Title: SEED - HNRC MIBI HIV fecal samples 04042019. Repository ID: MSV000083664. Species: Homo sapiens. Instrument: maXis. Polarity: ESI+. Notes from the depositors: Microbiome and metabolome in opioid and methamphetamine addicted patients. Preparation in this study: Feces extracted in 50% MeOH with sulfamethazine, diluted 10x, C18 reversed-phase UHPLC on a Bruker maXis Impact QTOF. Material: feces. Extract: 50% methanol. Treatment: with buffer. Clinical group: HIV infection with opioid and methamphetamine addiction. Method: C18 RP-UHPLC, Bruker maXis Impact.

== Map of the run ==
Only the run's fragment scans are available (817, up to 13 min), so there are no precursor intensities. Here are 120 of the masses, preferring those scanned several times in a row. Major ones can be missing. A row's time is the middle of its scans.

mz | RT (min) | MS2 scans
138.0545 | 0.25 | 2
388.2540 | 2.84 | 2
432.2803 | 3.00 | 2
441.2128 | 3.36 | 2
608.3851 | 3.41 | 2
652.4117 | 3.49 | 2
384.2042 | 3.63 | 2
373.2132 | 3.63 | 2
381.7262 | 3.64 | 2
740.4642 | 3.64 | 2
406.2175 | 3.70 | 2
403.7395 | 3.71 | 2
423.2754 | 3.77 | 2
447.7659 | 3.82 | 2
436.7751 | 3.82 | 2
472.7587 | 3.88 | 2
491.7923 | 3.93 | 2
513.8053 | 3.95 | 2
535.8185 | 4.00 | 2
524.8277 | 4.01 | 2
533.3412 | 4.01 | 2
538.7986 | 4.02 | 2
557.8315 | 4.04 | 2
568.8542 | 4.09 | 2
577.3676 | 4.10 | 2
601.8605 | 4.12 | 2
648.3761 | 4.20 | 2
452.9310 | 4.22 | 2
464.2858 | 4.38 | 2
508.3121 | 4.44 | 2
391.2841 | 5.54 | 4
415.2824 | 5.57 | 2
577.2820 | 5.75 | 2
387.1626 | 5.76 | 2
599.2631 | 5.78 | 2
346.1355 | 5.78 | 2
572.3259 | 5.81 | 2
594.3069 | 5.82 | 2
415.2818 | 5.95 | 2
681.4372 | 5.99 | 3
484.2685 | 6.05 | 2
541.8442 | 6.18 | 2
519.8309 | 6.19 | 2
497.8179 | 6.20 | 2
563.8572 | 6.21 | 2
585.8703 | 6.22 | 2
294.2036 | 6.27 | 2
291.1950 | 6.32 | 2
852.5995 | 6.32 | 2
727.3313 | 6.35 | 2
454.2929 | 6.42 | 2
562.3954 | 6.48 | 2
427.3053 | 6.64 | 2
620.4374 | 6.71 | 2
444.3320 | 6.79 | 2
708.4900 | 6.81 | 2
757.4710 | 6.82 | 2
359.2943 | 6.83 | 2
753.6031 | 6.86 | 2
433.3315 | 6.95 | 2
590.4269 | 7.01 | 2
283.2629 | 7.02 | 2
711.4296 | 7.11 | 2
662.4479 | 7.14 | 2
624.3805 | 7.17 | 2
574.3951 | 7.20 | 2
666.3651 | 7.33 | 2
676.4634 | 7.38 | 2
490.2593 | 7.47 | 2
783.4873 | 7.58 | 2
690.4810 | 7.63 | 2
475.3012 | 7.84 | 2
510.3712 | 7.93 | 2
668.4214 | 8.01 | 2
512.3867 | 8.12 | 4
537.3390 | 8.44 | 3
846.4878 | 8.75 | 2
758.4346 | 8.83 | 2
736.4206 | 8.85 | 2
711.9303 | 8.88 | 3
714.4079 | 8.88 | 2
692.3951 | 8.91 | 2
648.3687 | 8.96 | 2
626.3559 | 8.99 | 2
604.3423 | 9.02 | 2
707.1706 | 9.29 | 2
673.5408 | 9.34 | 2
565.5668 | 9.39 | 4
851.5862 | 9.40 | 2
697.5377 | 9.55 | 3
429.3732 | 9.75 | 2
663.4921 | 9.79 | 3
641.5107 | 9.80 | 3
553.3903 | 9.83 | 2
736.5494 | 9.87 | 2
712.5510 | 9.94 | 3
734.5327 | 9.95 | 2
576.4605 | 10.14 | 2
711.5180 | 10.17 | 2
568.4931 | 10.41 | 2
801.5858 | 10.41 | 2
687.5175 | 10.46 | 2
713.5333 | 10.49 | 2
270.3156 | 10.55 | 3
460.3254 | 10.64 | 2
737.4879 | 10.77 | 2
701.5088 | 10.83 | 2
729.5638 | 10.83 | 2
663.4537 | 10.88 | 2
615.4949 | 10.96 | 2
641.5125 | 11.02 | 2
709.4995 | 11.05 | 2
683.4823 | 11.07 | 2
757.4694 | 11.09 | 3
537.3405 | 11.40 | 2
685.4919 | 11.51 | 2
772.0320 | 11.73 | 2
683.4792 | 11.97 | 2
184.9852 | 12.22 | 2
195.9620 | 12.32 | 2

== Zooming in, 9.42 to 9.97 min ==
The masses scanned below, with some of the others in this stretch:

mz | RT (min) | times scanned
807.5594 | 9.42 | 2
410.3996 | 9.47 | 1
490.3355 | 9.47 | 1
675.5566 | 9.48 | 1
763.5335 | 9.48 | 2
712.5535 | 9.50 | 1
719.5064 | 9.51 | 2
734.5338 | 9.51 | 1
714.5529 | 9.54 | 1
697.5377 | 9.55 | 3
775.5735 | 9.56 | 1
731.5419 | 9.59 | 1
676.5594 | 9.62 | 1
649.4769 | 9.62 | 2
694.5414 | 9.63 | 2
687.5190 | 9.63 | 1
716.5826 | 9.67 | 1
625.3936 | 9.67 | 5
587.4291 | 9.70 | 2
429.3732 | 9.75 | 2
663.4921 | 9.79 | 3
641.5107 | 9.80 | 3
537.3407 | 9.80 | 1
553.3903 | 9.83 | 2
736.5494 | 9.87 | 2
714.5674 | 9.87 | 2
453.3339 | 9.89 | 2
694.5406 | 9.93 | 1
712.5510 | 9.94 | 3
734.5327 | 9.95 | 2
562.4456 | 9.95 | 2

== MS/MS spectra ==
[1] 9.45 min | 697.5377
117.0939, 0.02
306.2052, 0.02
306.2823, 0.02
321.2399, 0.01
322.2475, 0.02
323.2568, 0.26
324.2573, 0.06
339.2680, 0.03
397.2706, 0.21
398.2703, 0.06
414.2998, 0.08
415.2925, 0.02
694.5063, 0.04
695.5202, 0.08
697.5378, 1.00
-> Fragment formulas: 397.2706 C24H38NaO3+, 339.2680 C24H35O+, 323.2568 C20H35O3+, 321.2399 C18H34NaO3+. Ion C42H74NaO6+, likely [M+Na]+ of C42H74O6; structure open. Confidence 0.78. Class: Steroids and steroid derivatives.
Possible structures for C42H74O6 [M+Na]+ (probability):
CCCCCCC(O)CCCCCCCCCCC(=O)OC1CCC2(C)C(CCC3C2CC(O)C2(C)C(C(C)CCC(=O)O)CCC32)C1 (in silico), p=0.14
CCCCCCC(O)CCCCCCCCCCC(=O)OC1CCC2(C)C(C1)CC(O)C1C2CCC2(C)C(C(C)CCC(=O)O)CCC12 (in silico), p=0.04
not listed, p=0.82

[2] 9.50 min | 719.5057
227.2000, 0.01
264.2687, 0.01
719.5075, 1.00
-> Ion formula C40H72NaO9+; adduct and structure open. Another ion of the same compound would help confirm this.

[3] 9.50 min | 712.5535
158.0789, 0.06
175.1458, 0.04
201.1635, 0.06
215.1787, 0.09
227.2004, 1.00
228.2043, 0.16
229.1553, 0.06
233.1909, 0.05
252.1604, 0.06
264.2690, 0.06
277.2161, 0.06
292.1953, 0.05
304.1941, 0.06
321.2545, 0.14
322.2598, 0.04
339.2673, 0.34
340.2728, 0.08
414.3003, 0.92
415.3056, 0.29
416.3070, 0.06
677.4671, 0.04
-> Ion C44H74NO6+, likely [M+H]+ of C44H73NO6; structure open. A better scan would help confirm this. Confidence 0.73.
Possible structures for C44H73NO6 [M+H]+ (probability):
CCCCCC=CCC=CCCCCCCCC(=O)OC1CCC2(C)C(CCC3C2CC(O)C2(C)C(C(C)CCC(=O)NCC(=O)O)CCC32)C1, p=0.34
CCCCCC=CCC=CCCCCCCCC(=O)OC1CCC2(C)C(C1)CC(O)C1C2CCC2(C)C(C(C)CCC(=O)NCC(=O)O)CCC12 (in silico), p=0.04
not listed, p=0.62

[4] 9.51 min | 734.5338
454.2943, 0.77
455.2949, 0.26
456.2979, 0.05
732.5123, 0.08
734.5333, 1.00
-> Appears at about the same time as scan 3, and together they fit one molecule, C44H73NO6, as [M+H]+ there and [M+Na]+ here. Tentatively CCCCCC=CCC=CCCCCCCCC(=O)OC1CCC2(C)C(CCC3C2CC(O)C2(C)C(C(C)CCC(=O)NCC(=O)O)CCC32)C1 or a related isomer (C44H73NO6, [M+Na]+). Confidence 0.69. Class: Steroids and steroid derivatives.

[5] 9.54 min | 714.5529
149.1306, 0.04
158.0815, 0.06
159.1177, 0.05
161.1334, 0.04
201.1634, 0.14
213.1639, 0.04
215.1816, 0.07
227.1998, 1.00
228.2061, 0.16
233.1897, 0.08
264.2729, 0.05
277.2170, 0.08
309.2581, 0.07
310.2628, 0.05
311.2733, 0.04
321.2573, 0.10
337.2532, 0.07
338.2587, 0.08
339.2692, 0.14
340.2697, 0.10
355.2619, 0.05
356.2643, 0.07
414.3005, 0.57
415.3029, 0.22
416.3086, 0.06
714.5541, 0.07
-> Tentatively CCCCCCCCCCCC(=O)OCCOCCOCCOCCOCCOCCOCCOc1ccc(CCCCCCCC)cc1 or a related isomer (C40H72O9, [M+NH4]+). Confidence 0.67. Class: Benzene and substituted derivatives. A better scan would help confirm this.

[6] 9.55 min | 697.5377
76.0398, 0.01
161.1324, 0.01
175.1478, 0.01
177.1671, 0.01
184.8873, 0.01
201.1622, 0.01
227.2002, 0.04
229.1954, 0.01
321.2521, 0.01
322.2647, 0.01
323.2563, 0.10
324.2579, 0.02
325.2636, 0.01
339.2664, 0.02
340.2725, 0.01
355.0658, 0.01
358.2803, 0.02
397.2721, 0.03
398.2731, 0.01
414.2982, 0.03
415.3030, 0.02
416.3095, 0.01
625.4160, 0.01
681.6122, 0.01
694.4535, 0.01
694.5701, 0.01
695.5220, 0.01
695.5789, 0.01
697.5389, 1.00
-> Ion C42H74NaO6+, likely [M+Na]+ of C42H74O6; structure open. Confidence 0.75. Class: Steroids and steroid derivatives. A better scan would help confirm this.
Possible structures for C42H74O6 [M+Na]+ (probability):
CCCCCCC(O)CCCCCCCCCCC(=O)OC1CCC2(C)C(CCC3C2CC(O)C2(C)C(C(C)CCC(=O)O)CCC32)C1 (in silico), p=0.10
CCCCCCC(O)CCCCCCCCCCC(=O)OC1CCC2(C)C(C1)CC(O)C1C2CCC2(C)C(C(C)CCC(=O)O)CCC12 (in silico), p=0.03
not listed, p=0.87

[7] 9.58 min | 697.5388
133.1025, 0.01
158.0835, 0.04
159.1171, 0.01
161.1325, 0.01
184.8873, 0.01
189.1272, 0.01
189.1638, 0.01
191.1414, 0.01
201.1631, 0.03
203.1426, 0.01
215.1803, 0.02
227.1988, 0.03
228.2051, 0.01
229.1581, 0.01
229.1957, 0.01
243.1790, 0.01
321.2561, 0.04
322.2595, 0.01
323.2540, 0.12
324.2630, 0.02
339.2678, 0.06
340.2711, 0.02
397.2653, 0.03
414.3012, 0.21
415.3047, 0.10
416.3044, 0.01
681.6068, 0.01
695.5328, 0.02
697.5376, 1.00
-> Ion C42H74NaO6+, likely [M+Na]+ of C42H74O6; structure open. Confidence 0.74. Class: Steroids and steroid derivatives. A better scan would help confirm this.
Possible structures for C42H74O6 [M+Na]+ (probability):
CCCCCCC(O)CCCCCCCCCCC(=O)OC1CCC2(C)C(CCC3C2CC(O)C2(C)C(C(C)CCC(=O)O)CCC32)C1 (in silico), p=0.10
CCCCCCC(O)CCCCCCCCCCC(=O)OC1CCC2(C)C(C1)CC(O)C1C2CCC2(C)C(C(C)CCC(=O)O)CCC12 (in silico), p=0.03
not listed, p=0.87

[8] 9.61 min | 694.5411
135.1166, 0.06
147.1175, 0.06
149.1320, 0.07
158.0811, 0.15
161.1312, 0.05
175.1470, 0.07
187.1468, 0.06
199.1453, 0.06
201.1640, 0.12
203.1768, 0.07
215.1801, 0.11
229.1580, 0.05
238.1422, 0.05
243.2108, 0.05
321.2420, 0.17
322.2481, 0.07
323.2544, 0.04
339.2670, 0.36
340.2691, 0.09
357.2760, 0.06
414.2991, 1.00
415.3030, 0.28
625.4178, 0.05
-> Tentatively CCCCCC=CCC=CCCCCCCCC(=O)OC1CCC2(C)C(CCC3C2CC(O)C2(C)C(C(C)CCC(=O)NCC(=O)O)CCC32)C1 or a related isomer (C44H73NO6, [M+H-H2O]+). Confidence 0.56.

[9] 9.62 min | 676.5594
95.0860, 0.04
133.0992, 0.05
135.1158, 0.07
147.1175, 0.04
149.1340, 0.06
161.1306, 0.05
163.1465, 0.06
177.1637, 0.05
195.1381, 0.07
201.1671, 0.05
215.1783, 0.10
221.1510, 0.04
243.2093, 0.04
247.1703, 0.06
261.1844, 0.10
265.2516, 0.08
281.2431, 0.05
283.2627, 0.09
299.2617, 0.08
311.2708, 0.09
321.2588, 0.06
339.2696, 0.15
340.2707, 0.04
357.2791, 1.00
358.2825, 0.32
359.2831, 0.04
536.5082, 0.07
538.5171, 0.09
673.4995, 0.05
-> Ion C42H75O6+, likely [M+H]+ of C42H74O6; structure open. Confidence 0.80. Class: Steroids and steroid derivatives. The selected precursor is its M+1 isotope peak.

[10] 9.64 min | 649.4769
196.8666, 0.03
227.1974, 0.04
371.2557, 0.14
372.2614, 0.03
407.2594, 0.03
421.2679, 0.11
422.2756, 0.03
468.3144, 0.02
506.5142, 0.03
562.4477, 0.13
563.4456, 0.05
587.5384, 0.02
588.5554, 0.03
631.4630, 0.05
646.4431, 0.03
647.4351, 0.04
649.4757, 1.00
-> Ion formula C35H66N2NaO7+; adduct and structure open. A better scan would help confirm this.

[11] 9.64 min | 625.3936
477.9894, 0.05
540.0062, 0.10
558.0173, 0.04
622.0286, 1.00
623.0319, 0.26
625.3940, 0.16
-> Ion formula probably C34H57O10+. The call may need more than this one scan. Much of the strong signal is not assigned to this ion.

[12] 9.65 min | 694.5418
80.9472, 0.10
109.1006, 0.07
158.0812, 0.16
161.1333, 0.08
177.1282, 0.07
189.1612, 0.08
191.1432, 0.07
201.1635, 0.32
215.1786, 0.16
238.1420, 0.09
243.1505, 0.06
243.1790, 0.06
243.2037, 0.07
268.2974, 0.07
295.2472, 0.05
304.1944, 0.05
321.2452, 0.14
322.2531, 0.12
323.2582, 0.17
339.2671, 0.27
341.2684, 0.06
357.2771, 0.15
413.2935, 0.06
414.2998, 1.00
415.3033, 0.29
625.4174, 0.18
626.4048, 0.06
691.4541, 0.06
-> Tentatively CCCCCC=CCC=CCCCCCCCC(=O)OC1CCC2(C)C(CCC3C2CC(O)C2(C)C(C(C)CCC(=O)NCC(=O)O)CCC32)C1 or a related isomer (C44H73NO6, [M+H-H2O]+). A better scan would help confirm this. Confidence 0.53.

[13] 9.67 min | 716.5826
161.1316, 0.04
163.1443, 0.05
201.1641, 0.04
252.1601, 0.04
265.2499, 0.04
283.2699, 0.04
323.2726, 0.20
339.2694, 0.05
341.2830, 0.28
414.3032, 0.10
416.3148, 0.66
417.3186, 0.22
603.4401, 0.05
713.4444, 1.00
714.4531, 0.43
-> Ion formula probably C44H78NO6+. A better scan would help confirm this.

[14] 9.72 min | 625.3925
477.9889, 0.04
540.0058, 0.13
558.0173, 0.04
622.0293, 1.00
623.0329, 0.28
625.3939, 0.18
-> Ion formula probably C32H58NaO10+. Another ion of the same compound would help confirm this. Much of the strong signal is not assigned to this ion.

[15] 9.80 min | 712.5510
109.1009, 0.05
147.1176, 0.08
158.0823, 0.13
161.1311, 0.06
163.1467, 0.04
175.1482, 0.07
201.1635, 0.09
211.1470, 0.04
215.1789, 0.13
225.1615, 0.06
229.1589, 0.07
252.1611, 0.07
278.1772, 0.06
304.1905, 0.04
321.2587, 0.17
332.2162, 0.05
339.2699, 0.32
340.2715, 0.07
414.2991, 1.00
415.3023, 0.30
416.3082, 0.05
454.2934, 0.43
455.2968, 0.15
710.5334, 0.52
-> Ion formula C44H74NO6+; adduct and structure open. A better scan would help confirm this.

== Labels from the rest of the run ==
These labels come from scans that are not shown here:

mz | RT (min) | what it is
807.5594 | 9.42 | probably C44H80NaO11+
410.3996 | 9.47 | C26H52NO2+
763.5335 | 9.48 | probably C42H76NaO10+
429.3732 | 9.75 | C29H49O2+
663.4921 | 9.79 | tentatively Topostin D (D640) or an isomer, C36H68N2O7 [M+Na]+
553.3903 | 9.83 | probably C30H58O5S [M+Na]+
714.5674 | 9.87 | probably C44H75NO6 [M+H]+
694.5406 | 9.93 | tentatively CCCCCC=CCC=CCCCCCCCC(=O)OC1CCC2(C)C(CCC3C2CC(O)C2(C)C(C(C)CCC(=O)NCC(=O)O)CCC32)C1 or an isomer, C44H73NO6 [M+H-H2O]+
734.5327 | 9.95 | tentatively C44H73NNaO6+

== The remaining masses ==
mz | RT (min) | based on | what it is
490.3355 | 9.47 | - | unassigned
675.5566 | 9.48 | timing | probably [M+H]+ of the molecule that gives 697.5377 (C42H74O6)
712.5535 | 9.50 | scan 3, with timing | probably [M+H]+ of the molecule that gives 734.5338 (C44H73NO6)
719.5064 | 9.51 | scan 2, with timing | probably [M+Na]+ of the molecule that gives 714.5529 (C40H72O9), usually a lab contaminant
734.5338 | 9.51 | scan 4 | tentatively CCCCCC=CCC=CCCCCCCCC(=O)OC1CCC2(C)C(CCC3C2CC(O)C2(C)C(C(C)CCC(=O)NCC(=O)O)CCC32)C1 or an isomer, C44H73NO6 [M+Na]+
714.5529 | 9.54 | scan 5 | tentatively CCCCCCCCCCCC(=O)OCCOCCOCCOCCOCCOCCOCCOc1ccc(CCCCCCCC)cc1 or an isomer, C40H72O9 [M+NH4]+, usually a lab contaminant
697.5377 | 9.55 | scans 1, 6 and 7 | probably C42H74O6 [M+Na]+
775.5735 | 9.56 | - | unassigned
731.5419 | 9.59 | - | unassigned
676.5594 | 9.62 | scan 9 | perhaps an isotope peak of C42H75O6+
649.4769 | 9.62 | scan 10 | probably C35H66N2NaO7+
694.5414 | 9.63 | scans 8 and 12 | tentatively CCCCCC=CCC=CCCCCCCCC(=O)OC1CCC2(C)C(CCC3C2CC(O)C2(C)C(C(C)CCC(=O)NCC(=O)O)CCC32)C1 or an isomer, C44H73NO6 [M+H-H2O]+
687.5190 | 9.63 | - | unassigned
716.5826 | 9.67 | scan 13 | tentatively C44H78NO6+
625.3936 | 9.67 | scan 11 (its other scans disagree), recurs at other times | tentatively C34H57O10+ (the spectrum may be mixed) (perhaps background, or a peak's tail)
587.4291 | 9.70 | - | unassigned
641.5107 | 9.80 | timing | probably [M+H]+ of the molecule that gives 663.4921 (tentatively Topostin D (D640) or an isomer)
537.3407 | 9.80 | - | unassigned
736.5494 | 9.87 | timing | probably [M+Na]+ of the molecule that gives 714.5674 (C44H75NO6)
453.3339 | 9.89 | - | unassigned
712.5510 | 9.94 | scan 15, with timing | probably [M+H]+ of the molecule that gives 694.5406 (C44H73NO6)
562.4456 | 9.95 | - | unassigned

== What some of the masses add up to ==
- At 9.51 min, 2 masses probably come from one molecule, tentatively CCCCCC=CCC=CCCCCCCCC(=O)OC1CCC2(C)C(CCC3C2CC(O)C2(C)C(C(C)CCC(=O)NCC(=O)O)CCC32)C1 or an isomer (C44H73NO6): 734.5338 [M+Na]+ and 712.5535 [M+H]+.
- At 9.54 min, 2 masses probably come from one molecule, tentatively CCCCCCCCCCCC(=O)OCCOCCOCCOCCOCCOCCOCCOc1ccc(CCCCCCCC)cc1 or an isomer (C40H72O9), usually a lab contaminant: 714.5529 [M+NH4]+ and 719.5064 [M+Na]+.
- At 9.55 min, 2 masses probably come from one molecule, C42H74O6: 697.5377 [M+Na]+ and 675.5566 [M+H]+.
- At 9.79 min, 2 masses probably come from one molecule, tentatively Topostin D (D640) or an isomer (C36H68N2O7): 663.4921 [M+Na]+ and 641.5107 [M+H]+.
- At 9.87 min, 2 masses probably come from one molecule, C44H75NO6: 714.5674 [M+H]+ and 736.5494 [M+Na]+.
- At 9.93 min, 2 masses probably come from one molecule, tentatively CCCCCC=CCC=CCCCCCCCC(=O)OC1CCC2(C)C(CCC3C2CC(O)C2(C)C(C(C)CCC(=O)NCC(=O)O)CCC32)C1 or an isomer (C44H73NO6): 694.5406 [M+H-H2O]+ and 712.5510 [M+H]+.